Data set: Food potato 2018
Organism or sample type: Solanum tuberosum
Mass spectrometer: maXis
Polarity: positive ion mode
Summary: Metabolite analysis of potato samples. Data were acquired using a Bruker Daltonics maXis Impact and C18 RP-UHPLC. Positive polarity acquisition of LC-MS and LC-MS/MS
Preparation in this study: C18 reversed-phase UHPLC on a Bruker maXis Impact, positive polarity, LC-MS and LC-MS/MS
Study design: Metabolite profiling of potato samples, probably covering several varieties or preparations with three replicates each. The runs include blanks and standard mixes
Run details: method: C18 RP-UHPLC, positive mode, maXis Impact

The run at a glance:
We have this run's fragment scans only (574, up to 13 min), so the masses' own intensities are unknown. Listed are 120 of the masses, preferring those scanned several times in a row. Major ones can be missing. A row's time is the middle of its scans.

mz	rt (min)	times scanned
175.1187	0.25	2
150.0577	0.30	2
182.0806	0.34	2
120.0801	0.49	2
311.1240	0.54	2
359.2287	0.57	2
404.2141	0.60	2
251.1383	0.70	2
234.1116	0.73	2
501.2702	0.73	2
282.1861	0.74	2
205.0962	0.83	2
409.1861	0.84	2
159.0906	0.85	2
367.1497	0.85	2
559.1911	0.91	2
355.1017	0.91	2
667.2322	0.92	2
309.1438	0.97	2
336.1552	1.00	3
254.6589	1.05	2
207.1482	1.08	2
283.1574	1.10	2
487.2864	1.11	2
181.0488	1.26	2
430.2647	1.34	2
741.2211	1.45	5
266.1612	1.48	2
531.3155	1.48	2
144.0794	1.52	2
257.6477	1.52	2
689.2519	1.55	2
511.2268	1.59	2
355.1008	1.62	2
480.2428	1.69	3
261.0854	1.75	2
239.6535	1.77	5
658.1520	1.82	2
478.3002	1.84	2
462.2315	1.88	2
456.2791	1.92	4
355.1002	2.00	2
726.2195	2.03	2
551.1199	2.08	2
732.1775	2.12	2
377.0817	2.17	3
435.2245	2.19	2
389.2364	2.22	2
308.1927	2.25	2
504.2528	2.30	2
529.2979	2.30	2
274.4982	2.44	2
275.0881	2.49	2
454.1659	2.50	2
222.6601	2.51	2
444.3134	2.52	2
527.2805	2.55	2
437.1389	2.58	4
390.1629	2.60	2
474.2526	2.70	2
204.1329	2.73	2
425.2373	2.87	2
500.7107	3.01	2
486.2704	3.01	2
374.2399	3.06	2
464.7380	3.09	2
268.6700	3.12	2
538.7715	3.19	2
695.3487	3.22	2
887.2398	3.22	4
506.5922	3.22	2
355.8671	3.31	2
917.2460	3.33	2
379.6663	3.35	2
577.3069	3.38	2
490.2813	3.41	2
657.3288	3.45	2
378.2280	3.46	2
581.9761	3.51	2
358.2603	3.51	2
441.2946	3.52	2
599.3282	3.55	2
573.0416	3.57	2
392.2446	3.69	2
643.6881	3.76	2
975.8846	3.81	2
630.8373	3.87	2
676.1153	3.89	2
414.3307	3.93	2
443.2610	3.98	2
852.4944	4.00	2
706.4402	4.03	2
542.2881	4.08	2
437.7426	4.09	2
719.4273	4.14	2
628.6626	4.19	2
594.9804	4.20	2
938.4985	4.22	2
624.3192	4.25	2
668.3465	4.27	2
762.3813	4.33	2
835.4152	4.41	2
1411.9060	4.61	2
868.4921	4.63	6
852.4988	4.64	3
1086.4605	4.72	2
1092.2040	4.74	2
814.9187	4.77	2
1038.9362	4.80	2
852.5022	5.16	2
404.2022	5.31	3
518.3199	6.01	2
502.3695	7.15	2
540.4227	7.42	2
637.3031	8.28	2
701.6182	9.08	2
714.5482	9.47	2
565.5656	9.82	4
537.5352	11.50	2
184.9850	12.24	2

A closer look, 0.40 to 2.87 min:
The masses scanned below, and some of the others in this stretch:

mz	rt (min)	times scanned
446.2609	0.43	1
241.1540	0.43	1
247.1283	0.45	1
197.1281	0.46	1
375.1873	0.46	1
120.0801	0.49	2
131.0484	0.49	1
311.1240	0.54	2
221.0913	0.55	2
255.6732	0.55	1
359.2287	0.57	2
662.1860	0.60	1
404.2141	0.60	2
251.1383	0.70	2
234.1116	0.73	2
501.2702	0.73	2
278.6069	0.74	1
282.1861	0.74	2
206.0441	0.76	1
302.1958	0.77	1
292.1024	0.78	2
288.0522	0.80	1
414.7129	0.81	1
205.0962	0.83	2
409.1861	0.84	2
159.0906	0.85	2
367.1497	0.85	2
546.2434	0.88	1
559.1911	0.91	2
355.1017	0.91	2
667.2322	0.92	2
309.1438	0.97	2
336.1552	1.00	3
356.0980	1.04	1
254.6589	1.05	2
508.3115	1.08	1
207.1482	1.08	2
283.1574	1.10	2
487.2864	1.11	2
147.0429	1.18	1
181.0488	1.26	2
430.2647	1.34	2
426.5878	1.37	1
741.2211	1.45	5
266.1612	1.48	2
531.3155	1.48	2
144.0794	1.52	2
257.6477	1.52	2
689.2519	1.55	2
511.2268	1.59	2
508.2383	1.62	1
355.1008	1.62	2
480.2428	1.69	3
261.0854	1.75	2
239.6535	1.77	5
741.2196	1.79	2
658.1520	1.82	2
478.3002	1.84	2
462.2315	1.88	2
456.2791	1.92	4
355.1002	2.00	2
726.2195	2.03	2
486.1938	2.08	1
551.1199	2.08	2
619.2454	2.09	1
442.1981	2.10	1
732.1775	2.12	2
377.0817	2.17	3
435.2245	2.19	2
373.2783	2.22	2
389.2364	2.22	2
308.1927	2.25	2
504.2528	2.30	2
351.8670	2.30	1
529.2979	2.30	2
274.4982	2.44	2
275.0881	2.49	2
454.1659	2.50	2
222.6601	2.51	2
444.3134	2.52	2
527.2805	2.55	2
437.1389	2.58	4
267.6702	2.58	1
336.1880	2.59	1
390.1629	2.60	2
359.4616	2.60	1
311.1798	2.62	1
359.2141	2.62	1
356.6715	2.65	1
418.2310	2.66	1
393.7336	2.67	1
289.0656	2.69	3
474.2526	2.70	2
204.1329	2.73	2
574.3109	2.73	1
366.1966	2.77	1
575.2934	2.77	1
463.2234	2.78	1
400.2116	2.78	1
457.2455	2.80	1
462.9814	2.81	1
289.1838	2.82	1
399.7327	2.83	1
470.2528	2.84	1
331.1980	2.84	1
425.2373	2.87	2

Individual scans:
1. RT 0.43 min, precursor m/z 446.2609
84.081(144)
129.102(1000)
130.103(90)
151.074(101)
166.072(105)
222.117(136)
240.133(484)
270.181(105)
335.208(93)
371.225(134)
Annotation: C19H36N5O7+; most likely C19H35N5O7 as [M+H]+. No structure assigned.
Peaks:
  84.081 C5H10N+
  151.074 C9H11O2+
  222.117 C6H16N5O4+
  240.133 C11H18N3O3+
  371.225 C17H31N4O5+ (C2H5NO2 lost)

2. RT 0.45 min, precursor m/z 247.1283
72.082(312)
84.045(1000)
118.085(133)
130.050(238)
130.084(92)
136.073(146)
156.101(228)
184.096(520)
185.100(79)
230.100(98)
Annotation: Tentatively gamma-glutamylvaline, CC(C)C(NC(=O)CCC(N)C(=O)O)C(=O)O (C10H18N2O5, [M+H]+).
Peaks:
  72.082 C4H10N+
  84.045 C4H6NO+
  118.085 C5H12NO2+
  130.050 C5H8NO3+
  130.084 C6H12NO2+
  156.101 C8H14NO2+ (C2H5NO3 lost)
  184.096 C9H14NO3+ (CH5NO2 lost)
  230.100 C10H16NO5+ (NH3 lost)
Possible structures for C10H18N2O5 [M+H]+ (probability):
  gamma-glutamylvaline, CC(C)C(NC(=O)CCC(N)C(=O)O)C(=O)O: 53%
  2-amino-5-[[(1S)-1-carboxybutyl]amino]-5-oxopentanoic acid, CCCC(NC(=O)CCC(N)C(=O)O)C(=O)O: 4%
  H-glu-val-oh, CC(C)C(NC(=O)C(N)CCC(=O)O)C(=O)O: 3%
  none of these: 40%

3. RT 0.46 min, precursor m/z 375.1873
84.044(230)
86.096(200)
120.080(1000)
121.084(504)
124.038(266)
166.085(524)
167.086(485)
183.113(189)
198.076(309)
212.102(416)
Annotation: Small ions: 121.084 C5H13O3+, 86.096 C5H12N+. Often a marker: 86.096 (leucine or isoleucine immonium); isomers are possible. Formula candidates: C20H27N2O5+, score 0.30. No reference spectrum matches.

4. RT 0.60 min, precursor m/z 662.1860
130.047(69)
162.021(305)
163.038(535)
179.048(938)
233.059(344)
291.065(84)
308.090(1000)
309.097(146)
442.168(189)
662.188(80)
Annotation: C26H36N3O15S+; most likely C26H35N3O15S as [M+H]+. No structure assigned.
Peaks:
  130.047 C5H8NO3+
  162.021 C5H8NO3S+
  163.038 C9H7O3+
  662.188 precursor

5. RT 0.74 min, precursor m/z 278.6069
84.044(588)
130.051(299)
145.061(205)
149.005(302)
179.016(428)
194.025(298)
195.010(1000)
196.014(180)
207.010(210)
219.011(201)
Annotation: Formula: undetermined. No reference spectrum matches.

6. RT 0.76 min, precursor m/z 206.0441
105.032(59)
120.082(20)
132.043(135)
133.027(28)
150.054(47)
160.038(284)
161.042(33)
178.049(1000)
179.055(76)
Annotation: Tentatively xanthurenic acid, O=C(O)c1cc(O)c2cccc(O)c2n1 (C10H7NO4, [M+H]+).
Peaks:
  105.032 C7H5O+
  132.043 C8H6NO+ (C2H2O3 lost)
  150.054 C8H8NO2+ (C2O2 lost)
  160.038 C9H6NO2+ (CH2O2 lost)
  178.049 C9H8NO3+ (CO lost)
Possible structures for C10H7NO4 [M+H]+ (probability):
  xanthurenic acid, O=C(O)c1cc(O)c2cccc(O)c2n1: 66%
  6-hydroxykynurenic acid, O=C(O)c1cc(=O)c2cc(O)ccc2[nH]1: 4%
  none of these: 30%

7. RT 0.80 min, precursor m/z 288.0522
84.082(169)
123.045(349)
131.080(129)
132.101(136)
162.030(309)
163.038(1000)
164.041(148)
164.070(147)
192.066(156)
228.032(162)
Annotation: Losses from the precursor: C2H4O2 to 228.032. Small ions: 84.082 C5H10N+. Often a marker: 84.082 (lysine or pipecolate immonium); isomers are possible. Formula candidates: C11H14NO6S+, score 0.49. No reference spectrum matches.

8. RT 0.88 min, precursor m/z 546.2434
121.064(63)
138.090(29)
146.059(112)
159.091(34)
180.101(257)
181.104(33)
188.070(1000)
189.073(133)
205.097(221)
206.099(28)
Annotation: Formula candidates: C25H41NO10P+, score 0.25. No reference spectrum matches.

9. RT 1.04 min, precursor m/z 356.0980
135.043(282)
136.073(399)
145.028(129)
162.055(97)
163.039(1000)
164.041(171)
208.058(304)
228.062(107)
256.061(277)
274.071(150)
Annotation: Likely metal adduct ion.

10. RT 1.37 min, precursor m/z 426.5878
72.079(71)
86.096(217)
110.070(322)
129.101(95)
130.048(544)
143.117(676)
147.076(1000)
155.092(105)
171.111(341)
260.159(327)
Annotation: Small ions: 86.096 C5H12N+, 72.079 C4H10N+. Often a marker: 86.096 (leucine or isoleucine immonium); isomers are possible. Formula: undetermined. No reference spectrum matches.

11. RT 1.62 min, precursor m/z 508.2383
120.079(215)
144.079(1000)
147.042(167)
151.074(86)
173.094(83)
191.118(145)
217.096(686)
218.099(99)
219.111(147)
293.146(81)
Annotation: C23H34N5O8+; most likely C23H33N5O8 as [M+H]+. No structure assigned. Likely class: Polypeptides. A better scan would help confirm this.
Peaks:
  144.079 C10H10N+
  151.074 C9H11O2+
  173.094 C12H13O+
  191.118 C11H15N2O+
  217.096 C12H13N2O2+
  219.111 C12H15N2O2+
Possible structures for C23H33N5O8 [M+H]+ (probability):
  CC(N)C(=O)NC(Cc1ccccc1)C(=O)NC(CCC(=O)O)C(=O)NC(C)C(=O)NC(C)C(=O)O (in silico): 14%
  none of these: 86%

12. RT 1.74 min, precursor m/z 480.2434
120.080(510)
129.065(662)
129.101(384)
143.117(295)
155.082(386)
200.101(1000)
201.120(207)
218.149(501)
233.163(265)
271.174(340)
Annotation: C22H34N5O7+; most likely C22H33N5O7 as [M+H]+. No structure assigned.
Peaks:
  129.065 C5H9N2O2+
  143.117 C7H15N2O+
  155.082 C7H11N2O2+
  200.101 C8H14N3O3+
  218.149 C9H20N3O3+
  233.163 C14H21N2O+
  271.174 C12H23N4O3+

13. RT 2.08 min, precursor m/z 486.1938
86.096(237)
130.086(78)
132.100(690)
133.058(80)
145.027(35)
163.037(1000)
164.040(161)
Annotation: Tentative composition C22H32NO11+.
Peaks:
  86.096 C5H12N+
  130.086 C6H12NO2+
  132.100 C6H14NO2+
  163.037 C9H7O3+

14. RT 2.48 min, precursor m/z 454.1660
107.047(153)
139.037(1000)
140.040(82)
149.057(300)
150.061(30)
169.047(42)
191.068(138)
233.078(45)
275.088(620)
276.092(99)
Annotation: [M+NH4]+ of C21H24O10; probably OCC1OC(Oc2cc(O)c3c(c2)OC(c2ccc(O)cc2)C(O)C3)C(O)C(O)C1O or a near isomer. Likely class: Flavonoids.
Peaks:
  107.047 C7H7O+
  139.037 C7H7O3+
  149.057 C9H9O2+
  169.047 C8H9O4+
  191.068 C11H11O3+
  233.078 C13H13O4+
  275.088 C15H15O5+
Possible structures for C21H24O10 [M+NH4]+ (probability):
  OCC1OC(Oc2cc(O)c3c(c2)OC(c2ccc(O)cc2)C(O)C3)C(O)C(O)C1O: 25%
  O=C(Cc1ccc(O)cc1)Cc1c(O)cc(O)cc1OC1OC(CO)C(O)C(O)C1O: 4%
  none of these: 71%

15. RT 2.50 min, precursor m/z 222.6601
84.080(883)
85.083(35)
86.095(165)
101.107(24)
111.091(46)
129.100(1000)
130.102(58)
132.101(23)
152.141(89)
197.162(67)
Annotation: Formula: undetermined. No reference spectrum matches.

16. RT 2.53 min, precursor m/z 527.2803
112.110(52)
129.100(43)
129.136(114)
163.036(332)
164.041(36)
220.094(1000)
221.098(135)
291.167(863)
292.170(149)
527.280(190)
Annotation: Tentatively O=C(C=Cc1ccc(O)c(O)c1)NCCCNCCCCNCCCNC(=O)C=Cc1ccc(O)c(O)c1 (C28H38N4O6, [M+H]+). Likely class: Cinnamic acids and derivatives.
Peaks:
  112.110 C7H14N+
  129.136 C7H17N2+
  527.280 precursor
Possible structures for C28H38N4O6 [M+H]+ (probability):
  O=C(C=Cc1ccc(O)c(O)c1)NCCCNCCCCNCCCNC(=O)C=Cc1ccc(O)c(O)c1: 64%
  NCCCNCCCCN(CCCNC(=O)C=Cc1ccc(O)c(O)c1)C(=O)C=Cc1ccc(O)c(O)c1: 4%
  NCCCN(CCCCN(CCCN)C(=O)C=Cc1ccc(O)c(O)c1)C(=O)C=Cc1ccc(O)c(O)c1: 4%
  none of these: 28%

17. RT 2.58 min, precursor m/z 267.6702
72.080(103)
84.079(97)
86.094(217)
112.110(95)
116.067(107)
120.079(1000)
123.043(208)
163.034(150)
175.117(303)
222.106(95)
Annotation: Formula: undetermined. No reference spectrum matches.

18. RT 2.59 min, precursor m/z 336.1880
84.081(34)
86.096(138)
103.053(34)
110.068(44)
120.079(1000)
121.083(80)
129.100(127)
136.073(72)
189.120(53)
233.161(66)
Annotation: C17H26N3O4+; most likely C17H25N3O4 as [M+H]+. No structure assigned.
Peaks:
  86.096 C5H12N+
  189.120 C8H17N2O3+
  233.161 C14H21N2O+
Possible structures for C17H25N3O4 [M+H]+ (probability):
  Phe-Leu-Gly, CC(C)CC(NC(=O)C(N)Cc1ccccc1)C(=O)NCC(=O)O: 11%
  Phe-Ile-Gly, CCC(C)C(NC(=O)C(N)Cc1ccccc1)C(=O)NCC(=O)O: 10%
  none of these: 79%

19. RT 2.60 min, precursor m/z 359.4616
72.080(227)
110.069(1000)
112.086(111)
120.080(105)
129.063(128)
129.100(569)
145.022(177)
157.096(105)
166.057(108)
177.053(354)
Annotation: Small ions: 72.080 C4H10N+. Formula: undetermined. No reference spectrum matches.

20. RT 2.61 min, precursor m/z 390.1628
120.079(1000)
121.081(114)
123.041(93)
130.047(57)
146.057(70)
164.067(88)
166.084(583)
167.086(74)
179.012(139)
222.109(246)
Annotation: Formula candidates: C19H24N3O6+, score 0.29. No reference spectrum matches.

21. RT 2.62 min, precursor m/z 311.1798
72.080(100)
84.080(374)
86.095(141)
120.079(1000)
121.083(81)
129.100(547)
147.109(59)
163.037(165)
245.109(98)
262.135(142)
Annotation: Small ions: 86.095 C5H12N+, 84.080 C5H10N+, 72.080 C4H10N+. Often a marker: 84.080 (lysine or pipecolate immonium); isomers are possible. Formula: undetermined. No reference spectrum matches.

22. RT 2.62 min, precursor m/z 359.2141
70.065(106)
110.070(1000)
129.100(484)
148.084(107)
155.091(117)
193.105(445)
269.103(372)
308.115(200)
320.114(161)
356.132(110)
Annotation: Small ions: 70.065 C4H8N+. Formula: undetermined. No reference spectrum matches.

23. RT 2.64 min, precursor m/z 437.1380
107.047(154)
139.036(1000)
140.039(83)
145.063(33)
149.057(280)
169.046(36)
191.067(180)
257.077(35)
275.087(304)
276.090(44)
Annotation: Appears at about the same time as scan 14, and together they fit one molecule, C21H24O10, as [M+NH4]+ there and [M+H]+ here. OCC1OC(Oc2cc(O)c3c(c2)OC(c2ccc(O)cc2)C(O)C3)C(O)C(O)C1O or a close isomer (C21H24O10, [M+H]+). Likely class: Flavonoids.
Peaks:
  107.047 C7H7O+
  139.036 C7H7O3+
  149.057 C9H9O2+
  191.067 C11H11O3+
  275.087 C15H15O5+
Possible structures for C21H24O10 [M+H]+ (probability):
  OCC1OC(Oc2cc(O)c3c(c2)OC(c2ccc(O)cc2)C(O)C3)C(O)C(O)C1O: 39%
  epiafzelechin 3-o-beta-d-allopyranoside, OCC1OC(OC2Cc3c(O)cc(O)cc3OC2c2ccc(O)cc2)C(O)C(O)C1O: 7%
  OCC1OC(Oc2cc(O)cc3c2CC(O)C(c2ccc(O)cc2)O3)C(O)C(O)C1O: 4%
  OCC1OC(Oc2ccc(C3Oc4cc(O)cc(O)c4CC3O)cc2)C(O)C(O)C1O: 4%
  none of these: 46%

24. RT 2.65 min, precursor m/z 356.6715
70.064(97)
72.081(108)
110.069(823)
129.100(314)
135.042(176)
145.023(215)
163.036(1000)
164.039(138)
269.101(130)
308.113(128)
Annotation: Small ions: 72.081 C4H10N+, 70.064 C4H8N+. Formula: undetermined. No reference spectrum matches.

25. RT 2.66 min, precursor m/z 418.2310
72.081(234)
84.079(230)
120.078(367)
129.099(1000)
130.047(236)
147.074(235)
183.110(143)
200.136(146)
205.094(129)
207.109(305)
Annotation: Small ions: 147.074 C5H11N2O3+, 84.079 C5H10N+, 72.081 C4H10N+. Often a marker: 84.079 (lysine or pipecolate immonium); isomers are possible. Formula candidates: C22H32N3O5+, score 0.14. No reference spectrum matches.

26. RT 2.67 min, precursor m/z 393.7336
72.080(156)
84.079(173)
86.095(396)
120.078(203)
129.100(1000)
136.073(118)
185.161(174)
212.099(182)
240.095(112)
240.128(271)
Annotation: Small ions: 86.095 C5H12N+, 84.079 C5H10N+, 72.080 C4H10N+. Often a marker: 86.095 (leucine or isoleucine immonium), 84.079 (lysine or pipecolate immonium); isomers are possible. Formula: undetermined. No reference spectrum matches.

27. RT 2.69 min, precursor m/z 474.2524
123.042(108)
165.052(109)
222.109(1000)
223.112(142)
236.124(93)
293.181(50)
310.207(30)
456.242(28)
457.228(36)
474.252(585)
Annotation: Likely Di-dihydrocaffeoyl spermidine, O=C(CCc1ccc(O)c(O)c1)NCCCCNCCCNC(=O)CCc1ccc(O)c(O)c1 (C25H35N3O6, [M+H]+).
Possible structures for C25H35N3O6 [M+H]+ (probability):
  Di-dihydrocaffeoyl spermidine, O=C(CCc1ccc(O)c(O)c1)NCCCCNCCCNC(=O)CCc1ccc(O)c(O)c1: 80%
  NCCCCN(CCCNC(=O)CCc1ccc(O)c(O)c1)C(=O)CCc1ccc(O)c(O)c1: 6%
  NCCCNCCCCN(C(=O)CCc1ccc(O)c(O)c1)C(=O)CCc1ccc(O)c(O)c1: 3%
  NCCCN(CCCCNC(=O)CCc1ccc(O)c(O)c1)C(=O)CCc1ccc(O)c(O)c1: 3%
  none of these: 8%

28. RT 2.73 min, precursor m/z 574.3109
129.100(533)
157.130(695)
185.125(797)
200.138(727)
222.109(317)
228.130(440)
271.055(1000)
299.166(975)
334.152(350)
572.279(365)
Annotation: C24H44N7O9+; most likely C24H43N7O9 as [M+H]+. No structure assigned. A better scan would help confirm this.
Peaks:
  200.138 C9H18N3O2+
  334.152 C8H24N5O9+

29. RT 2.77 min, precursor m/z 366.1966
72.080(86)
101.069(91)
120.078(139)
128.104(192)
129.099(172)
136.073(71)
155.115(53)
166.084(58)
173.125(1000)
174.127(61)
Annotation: Small ions: 101.069 C4H9N2O+, 72.080 C4H10N+. Formula: undetermined. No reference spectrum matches.

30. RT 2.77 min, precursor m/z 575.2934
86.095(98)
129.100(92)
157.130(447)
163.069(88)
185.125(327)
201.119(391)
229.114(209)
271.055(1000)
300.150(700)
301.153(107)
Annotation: C24H43N6O10+; most likely C24H42N6O10 as [M+H]+. No structure assigned. Likely class: Polypeptides. A better scan would help confirm this.
Peaks:
  86.095 C5H12N+

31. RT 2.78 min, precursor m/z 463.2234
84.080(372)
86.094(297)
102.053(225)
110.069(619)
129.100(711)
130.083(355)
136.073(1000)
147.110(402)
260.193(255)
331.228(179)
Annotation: Small ions: 102.053 C4H8NO2+, 86.094 C5H12N+, 84.080 C5H10N+. Often a marker: 86.094 (leucine or isoleucine immonium), 84.080 (lysine or pipecolate immonium); isomers are possible. Formula: undetermined. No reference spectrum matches.

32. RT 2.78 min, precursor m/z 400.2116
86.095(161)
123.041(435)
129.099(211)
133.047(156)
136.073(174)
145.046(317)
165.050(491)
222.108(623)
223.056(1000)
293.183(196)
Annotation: Tentative composition C16H34NO10+. A better scan would help confirm this.

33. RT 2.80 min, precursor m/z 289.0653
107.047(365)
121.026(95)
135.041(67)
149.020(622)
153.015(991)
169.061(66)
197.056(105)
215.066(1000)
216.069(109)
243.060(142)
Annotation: Losses from the precursor: CH2O2 to 243.060, C2H2O3 to 215.066. Formula candidates: C10H13N2O8+, score 0.90. Top candidate: [M+H]+ of C10H12N2O8. Under C10H13N2O8+: peaks explained: 243.060 C9H11N2O6+, 215.066 C8H11N2O5+, 197.056 C8H9N2O4+, 169.061 C7H9N2O3+, 153.015 C2H5N2O6+, 149.020 C3H5N2O5+, 135.041 C8H7O2+, 121.026 C7H5O2+, 107.047 C7H7O+. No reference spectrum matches.

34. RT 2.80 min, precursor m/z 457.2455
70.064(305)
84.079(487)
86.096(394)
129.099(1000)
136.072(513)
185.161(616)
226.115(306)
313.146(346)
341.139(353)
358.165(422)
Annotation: Small ions: 86.096 C5H12N+, 84.079 C5H10N+, 70.064 C4H8N+. Often a marker: 86.096 (leucine or isoleucine immonium), 84.079 (lysine or pipecolate immonium), 70.064 (proline immonium); isomers are possible. Formula: undetermined. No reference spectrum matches.

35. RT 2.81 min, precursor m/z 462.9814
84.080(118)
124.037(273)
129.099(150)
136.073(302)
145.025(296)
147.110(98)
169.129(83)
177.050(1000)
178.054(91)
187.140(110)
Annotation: Small ions: 84.080 C5H10N+. Formula: undetermined. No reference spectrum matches.

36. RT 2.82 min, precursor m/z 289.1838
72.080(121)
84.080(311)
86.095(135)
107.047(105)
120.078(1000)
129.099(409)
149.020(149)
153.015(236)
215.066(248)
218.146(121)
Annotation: Small ions: 86.095 C5H12N+, 84.080 C5H10N+, 72.080 C4H10N+. Often a marker: 84.080 (lysine or pipecolate immonium); isomers are possible. Formula candidates: C12H25N4O4+, score 0.08. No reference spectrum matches.

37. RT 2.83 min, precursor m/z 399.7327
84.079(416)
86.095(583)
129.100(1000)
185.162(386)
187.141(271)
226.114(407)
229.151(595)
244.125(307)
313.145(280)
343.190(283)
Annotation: Small ions: 86.095 C5H12N+, 84.079 C5H10N+. Often a marker: 86.095 (leucine or isoleucine immonium), 84.079 (lysine or pipecolate immonium); isomers are possible. Formula: undetermined. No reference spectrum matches.

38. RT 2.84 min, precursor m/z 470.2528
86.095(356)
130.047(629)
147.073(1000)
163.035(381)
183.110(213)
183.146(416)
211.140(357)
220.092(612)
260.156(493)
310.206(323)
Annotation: Small ions: 86.095 C5H12N+. Often a marker: 86.095 (leucine or isoleucine immonium); isomers are possible. Formula: undetermined. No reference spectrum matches.

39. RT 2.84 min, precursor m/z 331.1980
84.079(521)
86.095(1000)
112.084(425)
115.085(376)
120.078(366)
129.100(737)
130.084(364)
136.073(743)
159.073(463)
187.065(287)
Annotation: Small ions: 115.085 C5H11N2O+, 86.095 C5H12N+, 84.079 C5H10N+. Often a marker: 86.095 (leucine or isoleucine immonium), 84.079 (lysine or pipecolate immonium); isomers are possible. Formula candidates: C19H27N2O3+, score 0.15. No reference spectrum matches.

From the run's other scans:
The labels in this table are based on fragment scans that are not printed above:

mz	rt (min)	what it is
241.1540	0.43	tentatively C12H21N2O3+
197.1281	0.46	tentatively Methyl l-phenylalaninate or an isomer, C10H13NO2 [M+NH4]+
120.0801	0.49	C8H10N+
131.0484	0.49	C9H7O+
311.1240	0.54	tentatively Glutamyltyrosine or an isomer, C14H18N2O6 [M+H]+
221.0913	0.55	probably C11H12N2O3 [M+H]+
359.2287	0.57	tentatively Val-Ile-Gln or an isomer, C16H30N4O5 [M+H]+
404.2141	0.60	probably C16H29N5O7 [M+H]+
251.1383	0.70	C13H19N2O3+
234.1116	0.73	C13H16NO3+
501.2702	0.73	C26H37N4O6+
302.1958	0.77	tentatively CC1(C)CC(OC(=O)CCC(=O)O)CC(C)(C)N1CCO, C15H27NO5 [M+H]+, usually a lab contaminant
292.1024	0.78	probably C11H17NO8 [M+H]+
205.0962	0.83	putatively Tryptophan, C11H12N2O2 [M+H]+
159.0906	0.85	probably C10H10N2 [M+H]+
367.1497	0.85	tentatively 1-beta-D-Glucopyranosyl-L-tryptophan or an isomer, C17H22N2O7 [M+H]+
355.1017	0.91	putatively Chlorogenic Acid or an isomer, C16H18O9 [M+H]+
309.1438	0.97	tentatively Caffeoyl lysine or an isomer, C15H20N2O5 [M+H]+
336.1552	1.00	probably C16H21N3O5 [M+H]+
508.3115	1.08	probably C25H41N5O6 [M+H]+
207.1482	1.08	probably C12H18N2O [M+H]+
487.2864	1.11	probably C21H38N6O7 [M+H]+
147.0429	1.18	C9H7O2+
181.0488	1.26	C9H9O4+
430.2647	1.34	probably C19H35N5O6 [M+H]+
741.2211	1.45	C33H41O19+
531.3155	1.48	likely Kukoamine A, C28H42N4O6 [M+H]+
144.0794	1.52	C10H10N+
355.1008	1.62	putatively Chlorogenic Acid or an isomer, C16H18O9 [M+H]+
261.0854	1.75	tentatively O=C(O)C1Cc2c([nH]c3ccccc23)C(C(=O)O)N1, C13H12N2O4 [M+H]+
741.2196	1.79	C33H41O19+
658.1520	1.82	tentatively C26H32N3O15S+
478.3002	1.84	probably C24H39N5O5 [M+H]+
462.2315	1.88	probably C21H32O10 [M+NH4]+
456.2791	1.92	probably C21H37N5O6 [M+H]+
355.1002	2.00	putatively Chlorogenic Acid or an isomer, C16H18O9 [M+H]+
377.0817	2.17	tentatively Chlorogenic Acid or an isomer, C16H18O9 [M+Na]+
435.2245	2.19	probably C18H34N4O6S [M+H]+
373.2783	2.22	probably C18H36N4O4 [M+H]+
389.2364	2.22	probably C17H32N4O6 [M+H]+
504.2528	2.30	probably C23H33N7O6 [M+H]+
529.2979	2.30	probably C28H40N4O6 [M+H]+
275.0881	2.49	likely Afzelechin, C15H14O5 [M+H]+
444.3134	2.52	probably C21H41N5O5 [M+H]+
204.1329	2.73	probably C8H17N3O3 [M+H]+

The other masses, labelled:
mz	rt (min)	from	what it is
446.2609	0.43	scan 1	probably C19H35N5O7 [M+H]+
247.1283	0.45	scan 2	tentatively gamma-glutamylvaline, C10H18N2O5 [M+H]+
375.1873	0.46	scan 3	unknown
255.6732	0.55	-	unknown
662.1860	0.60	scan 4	probably C26H35N3O15S [M+H]+
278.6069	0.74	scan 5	unknown
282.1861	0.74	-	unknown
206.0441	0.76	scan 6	tentatively xanthurenic acid, C10H7NO4 [M+H]+
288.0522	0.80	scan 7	unknown
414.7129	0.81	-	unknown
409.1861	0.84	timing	probably [2M+H]+ of the molecule that gives 205.0962 (putatively Tryptophan)
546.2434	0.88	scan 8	unknown
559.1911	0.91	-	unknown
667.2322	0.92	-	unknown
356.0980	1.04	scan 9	probably a metal adduct ion
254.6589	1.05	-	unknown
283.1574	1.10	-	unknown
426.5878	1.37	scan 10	unknown
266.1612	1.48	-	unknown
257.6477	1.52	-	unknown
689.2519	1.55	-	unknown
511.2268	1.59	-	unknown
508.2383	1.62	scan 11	probably C23H33N5O8 [M+H]+
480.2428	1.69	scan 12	probably C22H33N5O7 [M+H]+
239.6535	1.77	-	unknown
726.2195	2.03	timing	probably [2M+NH4]+ of the molecule that gives 355.1002 (putatively Chlorogenic Acid or an isomer)
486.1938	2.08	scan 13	tentatively C22H32NO11+
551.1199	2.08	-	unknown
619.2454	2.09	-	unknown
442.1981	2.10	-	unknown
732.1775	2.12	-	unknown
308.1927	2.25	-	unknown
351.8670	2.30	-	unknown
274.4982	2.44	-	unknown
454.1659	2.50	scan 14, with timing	probably [M+NH4]+ of the molecule that gives 437.1389 (C21H24O10)
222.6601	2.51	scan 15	unknown
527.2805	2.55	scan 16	tentatively O=C(C=Cc1ccc(O)c(O)c1)NCCCNCCCCNCCCNC(=O)C=Cc1ccc(O)c(O)c1, C28H38N4O6 [M+H]+
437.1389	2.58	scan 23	OCC1OC(Oc2cc(O)c3c(c2)OC(c2ccc(O)cc2)C(O)C3)C(O)C(O)C1O or an isomer, C21H24O10 [M+H]+
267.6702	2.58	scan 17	unknown
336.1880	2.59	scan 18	probably C17H25N3O4 [M+H]+
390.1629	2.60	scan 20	unknown
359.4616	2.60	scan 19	unknown
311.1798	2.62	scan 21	unknown
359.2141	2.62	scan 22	unknown
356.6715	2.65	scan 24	unknown
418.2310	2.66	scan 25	unknown
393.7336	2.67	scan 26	unknown
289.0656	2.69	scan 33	unknown
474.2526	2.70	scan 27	likely Di-dihydrocaffeoyl spermidine, C25H35N3O6 [M+H]+
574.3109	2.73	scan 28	probably C24H43N7O9 [M+H]+
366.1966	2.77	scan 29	unknown
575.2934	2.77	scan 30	probably C24H42N6O10 [M+H]+
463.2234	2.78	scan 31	unknown
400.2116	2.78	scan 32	tentatively C16H34NO10+
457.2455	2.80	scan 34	unknown
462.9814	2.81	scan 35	unknown
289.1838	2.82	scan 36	unknown
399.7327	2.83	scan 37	unknown
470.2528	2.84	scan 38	unknown
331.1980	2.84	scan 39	unknown
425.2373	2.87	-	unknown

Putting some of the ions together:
- At 0.83 min, 2 masses probably come from one molecule, putatively Tryptophan (C11H12N2O2): 205.0962 [M+H]+ and 409.1861 [2M+H]+.
- At 2.00 min, 2 masses probably come from one molecule, putatively Chlorogenic Acid or an isomer (C16H18O9): 355.1002 [M+H]+ and 726.2195 [2M+NH4]+.
- At 2.58 min, 2 masses probably come from one molecule, OCC1OC(Oc2cc(O)c3c(c2)OC(c2ccc(O)cc2)C(O)C3)C(O)C(O)C1O or an isomer (C21H24O10): 437.1389 [M+H]+ and 454.1659 [M+NH4]+.